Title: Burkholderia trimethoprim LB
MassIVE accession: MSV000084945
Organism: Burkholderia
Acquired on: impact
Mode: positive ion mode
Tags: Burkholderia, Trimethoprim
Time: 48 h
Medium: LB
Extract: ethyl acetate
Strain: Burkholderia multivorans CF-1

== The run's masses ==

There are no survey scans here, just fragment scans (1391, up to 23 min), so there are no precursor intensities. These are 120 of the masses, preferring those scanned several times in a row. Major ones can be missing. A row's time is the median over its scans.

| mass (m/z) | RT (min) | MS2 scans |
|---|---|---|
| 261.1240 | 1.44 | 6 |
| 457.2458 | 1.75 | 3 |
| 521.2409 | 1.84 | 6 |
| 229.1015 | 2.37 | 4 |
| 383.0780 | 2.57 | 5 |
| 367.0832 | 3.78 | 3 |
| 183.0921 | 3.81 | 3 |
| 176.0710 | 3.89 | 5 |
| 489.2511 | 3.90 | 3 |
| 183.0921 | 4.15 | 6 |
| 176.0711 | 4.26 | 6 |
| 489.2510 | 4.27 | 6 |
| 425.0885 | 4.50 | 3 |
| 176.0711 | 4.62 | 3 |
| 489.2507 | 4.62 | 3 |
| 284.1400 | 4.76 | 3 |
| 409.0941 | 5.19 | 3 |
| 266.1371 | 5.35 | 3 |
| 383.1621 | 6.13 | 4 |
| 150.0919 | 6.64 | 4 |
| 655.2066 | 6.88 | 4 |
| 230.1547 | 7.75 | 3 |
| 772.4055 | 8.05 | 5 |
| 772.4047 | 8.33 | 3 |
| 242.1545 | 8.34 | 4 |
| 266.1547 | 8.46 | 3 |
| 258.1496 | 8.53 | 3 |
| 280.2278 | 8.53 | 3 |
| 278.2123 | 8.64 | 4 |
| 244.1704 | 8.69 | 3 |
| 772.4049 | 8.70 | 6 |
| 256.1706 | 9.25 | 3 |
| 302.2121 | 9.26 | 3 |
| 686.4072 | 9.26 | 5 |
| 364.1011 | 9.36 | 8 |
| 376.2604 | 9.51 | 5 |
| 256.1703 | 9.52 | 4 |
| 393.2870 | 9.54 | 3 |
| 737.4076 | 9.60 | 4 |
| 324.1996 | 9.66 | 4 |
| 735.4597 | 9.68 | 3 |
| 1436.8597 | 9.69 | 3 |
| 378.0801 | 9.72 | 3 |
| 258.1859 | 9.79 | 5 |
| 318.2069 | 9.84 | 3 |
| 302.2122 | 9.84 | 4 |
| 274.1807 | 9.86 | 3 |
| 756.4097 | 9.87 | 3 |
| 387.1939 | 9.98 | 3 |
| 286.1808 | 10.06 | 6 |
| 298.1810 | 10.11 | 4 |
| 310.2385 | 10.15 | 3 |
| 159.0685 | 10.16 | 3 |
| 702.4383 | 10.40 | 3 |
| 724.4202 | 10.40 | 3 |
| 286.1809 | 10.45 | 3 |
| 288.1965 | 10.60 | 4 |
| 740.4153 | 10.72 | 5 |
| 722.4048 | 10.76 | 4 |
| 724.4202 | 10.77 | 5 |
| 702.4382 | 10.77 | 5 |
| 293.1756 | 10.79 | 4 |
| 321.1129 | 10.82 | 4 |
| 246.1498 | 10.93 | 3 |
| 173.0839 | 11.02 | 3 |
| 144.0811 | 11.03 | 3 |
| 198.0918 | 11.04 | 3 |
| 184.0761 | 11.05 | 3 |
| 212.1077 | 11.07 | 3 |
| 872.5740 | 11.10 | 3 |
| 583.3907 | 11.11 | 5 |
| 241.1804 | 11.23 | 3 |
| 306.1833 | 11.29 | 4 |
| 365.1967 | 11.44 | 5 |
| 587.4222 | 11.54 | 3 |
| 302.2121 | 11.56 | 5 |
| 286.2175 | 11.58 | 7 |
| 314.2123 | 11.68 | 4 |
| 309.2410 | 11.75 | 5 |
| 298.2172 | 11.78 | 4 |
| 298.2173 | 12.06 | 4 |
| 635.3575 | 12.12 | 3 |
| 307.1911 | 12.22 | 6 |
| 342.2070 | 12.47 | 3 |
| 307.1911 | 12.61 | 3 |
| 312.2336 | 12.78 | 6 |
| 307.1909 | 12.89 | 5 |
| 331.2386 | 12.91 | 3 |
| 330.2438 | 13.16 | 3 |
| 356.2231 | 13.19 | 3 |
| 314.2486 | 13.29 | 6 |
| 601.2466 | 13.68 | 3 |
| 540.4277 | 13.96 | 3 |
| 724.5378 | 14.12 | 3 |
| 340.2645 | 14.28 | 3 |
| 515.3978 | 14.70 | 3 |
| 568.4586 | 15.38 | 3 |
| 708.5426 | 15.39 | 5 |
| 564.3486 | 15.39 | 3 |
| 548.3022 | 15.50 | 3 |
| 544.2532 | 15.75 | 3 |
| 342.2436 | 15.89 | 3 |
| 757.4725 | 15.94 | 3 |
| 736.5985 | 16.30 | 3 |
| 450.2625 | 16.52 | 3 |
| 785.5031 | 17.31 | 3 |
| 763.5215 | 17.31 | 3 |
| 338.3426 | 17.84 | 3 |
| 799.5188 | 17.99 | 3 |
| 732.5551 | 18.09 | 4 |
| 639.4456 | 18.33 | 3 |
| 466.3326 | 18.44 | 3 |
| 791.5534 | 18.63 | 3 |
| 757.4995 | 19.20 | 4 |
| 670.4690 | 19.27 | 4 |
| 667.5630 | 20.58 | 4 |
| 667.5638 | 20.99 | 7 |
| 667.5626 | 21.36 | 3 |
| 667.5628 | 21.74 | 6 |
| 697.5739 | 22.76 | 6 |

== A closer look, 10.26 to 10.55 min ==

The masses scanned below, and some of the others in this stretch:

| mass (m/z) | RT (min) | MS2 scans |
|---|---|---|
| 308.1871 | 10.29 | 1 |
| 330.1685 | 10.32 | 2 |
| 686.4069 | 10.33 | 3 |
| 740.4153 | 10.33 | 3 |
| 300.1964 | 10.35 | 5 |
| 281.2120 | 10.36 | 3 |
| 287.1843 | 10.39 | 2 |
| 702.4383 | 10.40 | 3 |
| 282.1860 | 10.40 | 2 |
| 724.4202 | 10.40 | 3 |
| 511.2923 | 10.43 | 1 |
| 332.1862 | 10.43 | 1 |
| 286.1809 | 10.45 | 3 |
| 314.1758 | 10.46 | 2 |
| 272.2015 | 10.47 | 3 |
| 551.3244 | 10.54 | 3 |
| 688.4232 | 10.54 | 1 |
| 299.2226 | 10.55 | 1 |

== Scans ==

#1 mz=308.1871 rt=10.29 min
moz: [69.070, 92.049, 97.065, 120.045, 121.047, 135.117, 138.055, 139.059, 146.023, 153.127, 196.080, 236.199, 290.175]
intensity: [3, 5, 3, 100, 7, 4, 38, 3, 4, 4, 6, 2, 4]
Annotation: C17H26NO4+; most likely C17H25NO4 as [M+H]+. No structure assigned. Confidence 0.98. Likely class: Benzene and substituted derivatives.
Assigned peaks: 92.049 C6H6N+; 120.045 C7H6NO+ (loss of C10H20O3); 138.055 C7H8NO2+ (loss of C10H18O2); 290.175 C17H24NO3+ (loss of H2O)
Candidates for C17H25NO4 [M+H]+, with the chance of each: O=C(CCCCCCCCCO)Nc1ccccc1C(=O)O (in silico), p=15%; something else, p=85%

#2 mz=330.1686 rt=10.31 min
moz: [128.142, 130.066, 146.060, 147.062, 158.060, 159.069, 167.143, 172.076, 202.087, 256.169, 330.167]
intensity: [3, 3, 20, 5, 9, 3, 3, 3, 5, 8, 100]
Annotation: Elutes with scan 1, and together they fit one molecule, C17H25NO4, as [M+H]+ there and [M+Na]+ here. So this ion is probably C17H25NNaO4+.
Assigned peaks: 146.060 C9H8NO+ (loss of C8H17NaO3); 158.060 C10H8NO+; 159.069 C10H9NO+•; 167.143 C11H19O+ (loss of C6H6NNaO3); 172.076 C11H10NO+; 202.087 C12H12NO2+; 256.169 C17H22NO+; 330.167 C17H25NNaO4+ precursor

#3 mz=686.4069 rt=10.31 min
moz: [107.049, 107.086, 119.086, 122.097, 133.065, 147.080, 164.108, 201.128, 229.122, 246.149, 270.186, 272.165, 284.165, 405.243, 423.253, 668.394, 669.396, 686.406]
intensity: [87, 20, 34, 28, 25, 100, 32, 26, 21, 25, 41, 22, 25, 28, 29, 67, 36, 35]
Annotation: Mass differences fit H2O to 668.394. Ranked ion formulas (unconfirmed): C42H56NO7+, score 0.85. The first would be C42H55NO7 as [M+H]+. Assuming C42H56NO7+: peaks explained: 668.394 C42H54NO6+, 423.253 C27H35O4+, 405.243 C27H33O3+, 284.165 C18H22NO2+, 272.165 C17H22NO2+, 270.186 C18H24NO+, 246.149 C15H20NO2+, 229.122 C15H17O2+, 201.128 C14H17O+, 164.108 C10H14NO+, 147.080 C10H11O+, 133.065 C9H9O+, 122.097 C8H12N+, 119.086 C9H11+, 107.086 C8H11+, 107.049 C7H7O+. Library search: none.

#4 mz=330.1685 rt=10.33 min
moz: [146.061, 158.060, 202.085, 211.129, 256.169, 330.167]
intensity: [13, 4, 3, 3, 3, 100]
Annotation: Appears at about the same time as scan 1, and together they fit one molecule, C17H25NO4, as [M+H]+ there and [M+Na]+ here. So this ion is probably C17H25NNaO4+.
Assigned peaks: 146.061 C9H8NO+ (loss of C8H17NaO3); 158.060 C10H8NO+; 202.085 C10H13NNaO2+ (loss of C7H12O2); 256.169 C17H22NO+; 330.167 C17H25NNaO4+ precursor

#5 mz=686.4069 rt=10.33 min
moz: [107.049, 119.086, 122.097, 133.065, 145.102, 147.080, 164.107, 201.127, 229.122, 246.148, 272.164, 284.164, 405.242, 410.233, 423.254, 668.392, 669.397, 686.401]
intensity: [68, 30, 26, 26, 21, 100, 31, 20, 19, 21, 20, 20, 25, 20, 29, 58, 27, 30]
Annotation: Fragments with one fitting formula: 164.107 C10H14NO+, 147.080 C10H11O+, 145.102 C11H13+, 122.097 C8H12N+, 119.086 C9H11+, 107.049 C7H7O+. No formula scored well. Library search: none.

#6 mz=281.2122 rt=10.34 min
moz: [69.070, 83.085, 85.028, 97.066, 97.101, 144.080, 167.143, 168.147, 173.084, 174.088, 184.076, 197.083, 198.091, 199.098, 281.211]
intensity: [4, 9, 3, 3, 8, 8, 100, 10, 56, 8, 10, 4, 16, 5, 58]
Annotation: C17H29O3+; most likely C17H28O3 as [M+H]+. No structure assigned. Confidence 0.71.
Assigned peaks: 83.085 C6H11+ (loss of C11H18O3); 97.101 C7H13+ (loss of C10H16O3); 167.143 C11H19O+ (loss of C6H10O2); 281.211 C17H29O3+ precursor

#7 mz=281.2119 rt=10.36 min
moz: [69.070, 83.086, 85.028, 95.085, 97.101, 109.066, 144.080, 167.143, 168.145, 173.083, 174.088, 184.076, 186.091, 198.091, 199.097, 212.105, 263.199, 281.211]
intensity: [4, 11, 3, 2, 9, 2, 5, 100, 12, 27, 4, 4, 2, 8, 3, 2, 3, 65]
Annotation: C17H29O3+; most likely C17H28O3 as [M+H]+. No structure assigned. Confidence 0.71.
Assigned peaks: 69.070 C5H9+; 83.086 C6H11+ (loss of C11H18O3); 97.101 C7H13+ (loss of C10H16O3); 167.143 C11H19O+ (loss of C6H10O2); 281.211 C17H29O3+ precursor

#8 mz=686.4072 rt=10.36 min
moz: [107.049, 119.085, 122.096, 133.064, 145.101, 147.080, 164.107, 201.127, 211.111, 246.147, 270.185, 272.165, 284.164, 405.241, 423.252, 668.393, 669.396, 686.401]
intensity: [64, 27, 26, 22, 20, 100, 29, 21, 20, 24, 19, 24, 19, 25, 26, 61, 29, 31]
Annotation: Fragments with one fitting formula: 164.107 C10H14NO+, 145.101 C11H13+, 122.096 C8H12N+, 119.085 C9H11+, 107.049 C7H7O+. No formula scored well. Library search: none.

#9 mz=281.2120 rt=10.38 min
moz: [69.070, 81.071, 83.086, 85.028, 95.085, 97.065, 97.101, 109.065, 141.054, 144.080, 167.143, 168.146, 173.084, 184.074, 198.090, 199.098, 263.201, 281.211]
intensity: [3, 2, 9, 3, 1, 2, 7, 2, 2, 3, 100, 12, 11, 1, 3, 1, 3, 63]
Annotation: Ion formula probably C17H29O3+. Confidence 0.81.
Assigned peaks: 83.086 C6H11+ (loss of C11H18O3); 97.101 C7H13+ (loss of C10H16O3); 167.143 C11H19O+ (loss of C6H10O2); 281.211 C17H29O3+ precursor

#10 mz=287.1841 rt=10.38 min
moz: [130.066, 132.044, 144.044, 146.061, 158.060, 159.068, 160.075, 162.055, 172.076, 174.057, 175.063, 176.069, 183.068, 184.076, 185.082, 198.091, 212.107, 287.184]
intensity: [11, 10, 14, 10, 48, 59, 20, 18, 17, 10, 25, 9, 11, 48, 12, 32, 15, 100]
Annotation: No formula scored well. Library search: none.

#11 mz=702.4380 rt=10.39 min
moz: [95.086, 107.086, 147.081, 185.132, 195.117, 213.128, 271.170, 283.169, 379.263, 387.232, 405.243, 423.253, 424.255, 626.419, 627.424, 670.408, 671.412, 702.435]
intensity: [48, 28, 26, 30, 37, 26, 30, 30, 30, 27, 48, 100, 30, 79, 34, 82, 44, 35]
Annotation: Fragments with one fitting formula: 107.086 C8H11+, 95.086 C7H11+. Ranked ion formulas (unconfirmed): C43H60NO7+, score 0.47. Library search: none.

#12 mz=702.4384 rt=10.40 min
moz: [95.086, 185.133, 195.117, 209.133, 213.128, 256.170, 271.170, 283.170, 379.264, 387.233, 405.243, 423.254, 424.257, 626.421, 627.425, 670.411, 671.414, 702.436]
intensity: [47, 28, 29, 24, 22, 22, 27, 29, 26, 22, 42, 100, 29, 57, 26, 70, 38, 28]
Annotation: Mass differences fit CH4O to 670.411. Fragments with one fitting formula: 95.086 C7H11+. Ranked ion formulas (unconfirmed): C43H60NO7+, score 0.48. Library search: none.

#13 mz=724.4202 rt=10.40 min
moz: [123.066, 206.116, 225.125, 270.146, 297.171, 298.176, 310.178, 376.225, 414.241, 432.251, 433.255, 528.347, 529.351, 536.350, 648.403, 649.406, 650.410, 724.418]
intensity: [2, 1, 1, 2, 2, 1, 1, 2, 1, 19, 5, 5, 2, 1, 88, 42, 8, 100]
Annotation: Ranked ion formulas (unconfirmed): C43H59NNaO7+, score 0.10. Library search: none.

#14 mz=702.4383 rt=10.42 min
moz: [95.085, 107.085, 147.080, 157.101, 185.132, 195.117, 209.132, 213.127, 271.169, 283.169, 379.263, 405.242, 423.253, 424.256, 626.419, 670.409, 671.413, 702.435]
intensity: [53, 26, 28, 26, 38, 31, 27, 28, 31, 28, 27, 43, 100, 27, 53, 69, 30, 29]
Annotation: Ranked ion formulas (unconfirmed): C43H60NO7+, score 0.53; C36H65NO10P+, score 0.10. The first would be C43H59NO7 as [M+H]+. Assuming C43H60NO7+: assigned product ions: 670.409 C42H56NO6+, 626.419 C41H56NO4+, 423.253 C27H35O4+, 405.242 C27H33O3+, 379.263 C26H35O2+, 283.169 C19H23O2+, 271.169 C18H23O2+, 213.127 C15H17O+, 209.132 C16H17+, 195.117 C15H15+, 185.132 C14H17+, 157.101 C12H13+, 147.080 C10H11O+, 107.085 C8H11+, 95.085 C7H11+. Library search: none.

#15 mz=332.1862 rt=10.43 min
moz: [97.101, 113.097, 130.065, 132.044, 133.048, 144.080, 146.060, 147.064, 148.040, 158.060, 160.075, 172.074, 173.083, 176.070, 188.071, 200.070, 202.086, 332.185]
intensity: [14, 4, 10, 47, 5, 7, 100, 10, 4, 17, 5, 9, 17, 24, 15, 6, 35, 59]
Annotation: Composition C19H26NO4+; not identified further. Confidence 0.98.
Assigned peaks: 97.101 C7H13+; 113.097 C7H13O+; 130.065 C9H8N+; 132.044 C8H6NO+; 146.060 C9H8NO+ (loss of C10H18O3); 148.040 C8H6NO2+ (loss of C11H20O2); 158.060 C10H8NO+ (loss of C9H18O3); 173.083 C11H11NO+•; 176.070 C10H10NO2+ (loss of C9H16O2); 188.071 C11H10NO2+ (loss of C8H16O2); 200.070 C12H10NO2+ (loss of C7H16O2); 202.086 C12H12NO2+ (loss of C7H14O2); 332.185 C19H26NO4+ precursor

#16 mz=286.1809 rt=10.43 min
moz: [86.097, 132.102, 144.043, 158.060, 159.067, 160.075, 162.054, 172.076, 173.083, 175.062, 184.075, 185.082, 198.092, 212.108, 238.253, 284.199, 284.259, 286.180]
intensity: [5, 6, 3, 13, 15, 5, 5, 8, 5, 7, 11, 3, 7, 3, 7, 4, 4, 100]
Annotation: Fragments with one fitting formula: 86.097 C5H12N+. No formula scored well. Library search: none.

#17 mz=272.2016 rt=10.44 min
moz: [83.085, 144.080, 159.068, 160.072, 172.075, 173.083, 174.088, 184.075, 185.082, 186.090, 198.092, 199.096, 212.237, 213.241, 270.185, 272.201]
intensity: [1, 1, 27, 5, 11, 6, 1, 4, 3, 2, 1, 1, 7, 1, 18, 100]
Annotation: [M+H]+ of C18H25NO; probably 2-Nonylquinolin-4(1h)-One, CCCCCCCCCc1cc(=O)c2ccccc2[nH]1 or a near isomer. Confidence 0.82.
Assigned peaks: 159.068 C10H9NO+•; 172.075 C11H10NO+ (loss of C7H16); 173.083 C11H11NO+•; 272.201 C18H26NO+ precursor
Candidates for C18H25NO [M+H]+, with the chance of each: 2-Nonylquinolin-4(1h)-One, CCCCCCCCCc1cc(=O)c2ccccc2[nH]1, p=32%; 3-methyl-2-octyl-1H-quinolin-4-one, CCCCCCCCc1[nH]c2ccccc2c(=O)c1C, p=4%; something else, p=64%

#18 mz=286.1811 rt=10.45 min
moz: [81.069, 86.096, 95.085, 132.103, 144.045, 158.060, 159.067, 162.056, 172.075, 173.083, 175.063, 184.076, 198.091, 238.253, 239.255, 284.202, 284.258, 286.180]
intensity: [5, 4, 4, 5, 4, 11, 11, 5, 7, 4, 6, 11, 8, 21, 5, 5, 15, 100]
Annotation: Fragments with one fitting formula: 95.085 C7H11+, 86.096 C5H12N+. No formula scored well. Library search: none.

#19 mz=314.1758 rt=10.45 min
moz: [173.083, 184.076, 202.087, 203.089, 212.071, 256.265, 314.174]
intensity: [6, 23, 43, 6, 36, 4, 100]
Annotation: Ranked ion formulas (unconfirmed): C19H24NO3+, score 0.89. Assuming C19H24NO3+: peaks explained: 212.071 C13H10NO2+, 202.087 C12H12NO2+, 184.076 C12H10NO+. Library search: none.

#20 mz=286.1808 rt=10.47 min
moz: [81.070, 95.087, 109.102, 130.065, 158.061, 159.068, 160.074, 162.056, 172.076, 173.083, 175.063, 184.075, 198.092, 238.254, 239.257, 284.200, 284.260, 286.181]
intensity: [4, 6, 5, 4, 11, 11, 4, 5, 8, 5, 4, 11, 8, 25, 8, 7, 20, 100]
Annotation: Fragments with one fitting formula: 130.065 C9H8N+, 109.102 C8H13+, 81.070 C6H9+. No formula scored well. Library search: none.

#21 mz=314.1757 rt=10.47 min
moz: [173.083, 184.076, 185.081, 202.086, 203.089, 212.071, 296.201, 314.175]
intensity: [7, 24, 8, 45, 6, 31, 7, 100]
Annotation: Precursor ion composition C19H24NO3+; no structure assigned.
Assigned peaks: 173.083 C11H11NO+•; 184.076 C12H10NO+ (loss of C7H14O2); 202.086 C12H12NO2+ (loss of C7H12O); 212.071 C13H10NO2+ (loss of C6H14O); 314.175 C19H24NO3+ precursor

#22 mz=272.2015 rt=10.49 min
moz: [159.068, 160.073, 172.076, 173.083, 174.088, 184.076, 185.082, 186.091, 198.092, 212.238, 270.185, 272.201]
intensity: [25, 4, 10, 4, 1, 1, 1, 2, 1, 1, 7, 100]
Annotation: [M+H]+ of C18H25NO; probably 2-Nonylquinolin-4(1h)-One, CCCCCCCCCc1cc(=O)c2ccccc2[nH]1 or a near isomer. Confidence 0.83.
Assigned peaks: 159.068 C10H9NO+•; 172.076 C11H10NO+ (loss of C7H16); 186.091 C12H12NO+ (loss of C6H14); 272.201 C18H26NO+ precursor
Candidates for C18H25NO [M+H]+, with the chance of each: 2-Nonylquinolin-4(1h)-One, CCCCCCCCCc1cc(=O)c2ccccc2[nH]1, p=32%; 3-methyl-2-octyl-1H-quinolin-4-one, CCCCCCCCc1[nH]c2ccccc2c(=O)c1C, p=4%; something else, p=64%

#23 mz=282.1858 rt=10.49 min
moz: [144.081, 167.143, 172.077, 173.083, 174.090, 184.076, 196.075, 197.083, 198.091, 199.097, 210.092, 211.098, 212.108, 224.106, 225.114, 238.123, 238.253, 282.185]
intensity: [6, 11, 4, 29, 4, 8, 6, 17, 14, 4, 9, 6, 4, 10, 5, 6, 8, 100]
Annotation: C19H24NO+; most likely C19H23NO as [M+H]+. No structure assigned. Confidence 0.93.
Assigned peaks: 144.081 C10H10N+ (loss of C9H14O); 167.143 C11H19O+ (loss of C8H5N); 172.077 C11H10NO+ (loss of C8H14); 173.083 C11H11NO+•; 184.076 C12H10NO+ (loss of C7H14); 196.075 C13H10NO+ (loss of C6H14); 197.083 C13H11NO+•; 198.091 C13H12NO+ (loss of C6H12); 210.092 C14H12NO+ (loss of C5H12); 212.108 C14H14NO+ (loss of C5H10); 238.123 C16H16NO+ (loss of C3H8); 282.185 C19H24NO+ precursor
Candidates, with the chance of each: CCCCC=CC=CCc1[nH]c2ccccc2c(=O)c1C as [M+H]+ (in silico), p=16%; 1-hydroxy-3-methyl-2-[(E)-non-2-enyl]quinolin-4-one, CCCCCCC=CCc1c(C)c(=O)c2ccccc2n1O as [M+H-H2O]+, p=4%; something else, p=80%

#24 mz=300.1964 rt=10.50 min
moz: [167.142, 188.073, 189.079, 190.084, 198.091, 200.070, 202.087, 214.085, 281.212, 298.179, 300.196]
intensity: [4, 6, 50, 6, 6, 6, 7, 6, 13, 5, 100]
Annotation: Ion formula probably C19H26NO2+. Confidence 0.60.
Assigned peaks: 167.142 C11H19O+ (loss of C8H7NO); 189.079 C11H11NO2+•; 198.091 C13H12NO+ (loss of C6H14O); 200.070 C12H10NO2+ (loss of C7H16); 202.087 C12H12NO2+ (loss of C7H14); 300.196 C19H26NO2+ precursor

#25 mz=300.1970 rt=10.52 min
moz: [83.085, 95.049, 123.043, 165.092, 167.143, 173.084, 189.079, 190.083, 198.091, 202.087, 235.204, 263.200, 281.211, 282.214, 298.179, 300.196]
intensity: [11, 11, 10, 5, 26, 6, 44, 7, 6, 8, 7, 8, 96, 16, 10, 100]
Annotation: Ion formula probably C19H26NO2+.

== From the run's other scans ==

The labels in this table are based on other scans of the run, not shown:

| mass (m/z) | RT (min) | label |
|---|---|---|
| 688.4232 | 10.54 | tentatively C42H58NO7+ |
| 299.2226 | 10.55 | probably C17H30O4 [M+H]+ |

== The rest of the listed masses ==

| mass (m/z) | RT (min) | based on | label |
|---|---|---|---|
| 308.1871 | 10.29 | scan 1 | probably C17H25NO4 [M+H]+ |
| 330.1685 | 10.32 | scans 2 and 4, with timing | probably [M+Na]+ of the molecule that gives 308.1871 (C17H25NO4) |
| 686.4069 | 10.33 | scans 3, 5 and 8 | unlabelled |
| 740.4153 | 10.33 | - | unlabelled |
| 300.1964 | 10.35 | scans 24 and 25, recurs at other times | tentatively C19H26NO2+ (perhaps background, or a peak's tail) |
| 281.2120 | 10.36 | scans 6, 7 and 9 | probably C17H28O3 [M+H]+ |
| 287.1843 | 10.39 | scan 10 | unlabelled |
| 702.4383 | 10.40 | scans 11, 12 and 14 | unlabelled |
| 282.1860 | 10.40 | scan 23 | probably C19H23NO [M+H]+ |
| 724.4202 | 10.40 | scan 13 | unlabelled |
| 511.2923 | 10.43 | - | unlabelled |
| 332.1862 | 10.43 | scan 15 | C19H26NO4+ |
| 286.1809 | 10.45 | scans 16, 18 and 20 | unlabelled |
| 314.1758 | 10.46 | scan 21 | C19H24NO3+ |
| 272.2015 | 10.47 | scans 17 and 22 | likely 2-Nonylquinolin-4(1h)-One or an isomer, C18H25NO [M+H]+ |
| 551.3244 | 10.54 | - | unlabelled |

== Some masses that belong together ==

- At 10.29 min, 2 masses probably come from one molecule, C17H25NO4: 308.1871 [M+H]+ and 330.1685 [M+Na]+.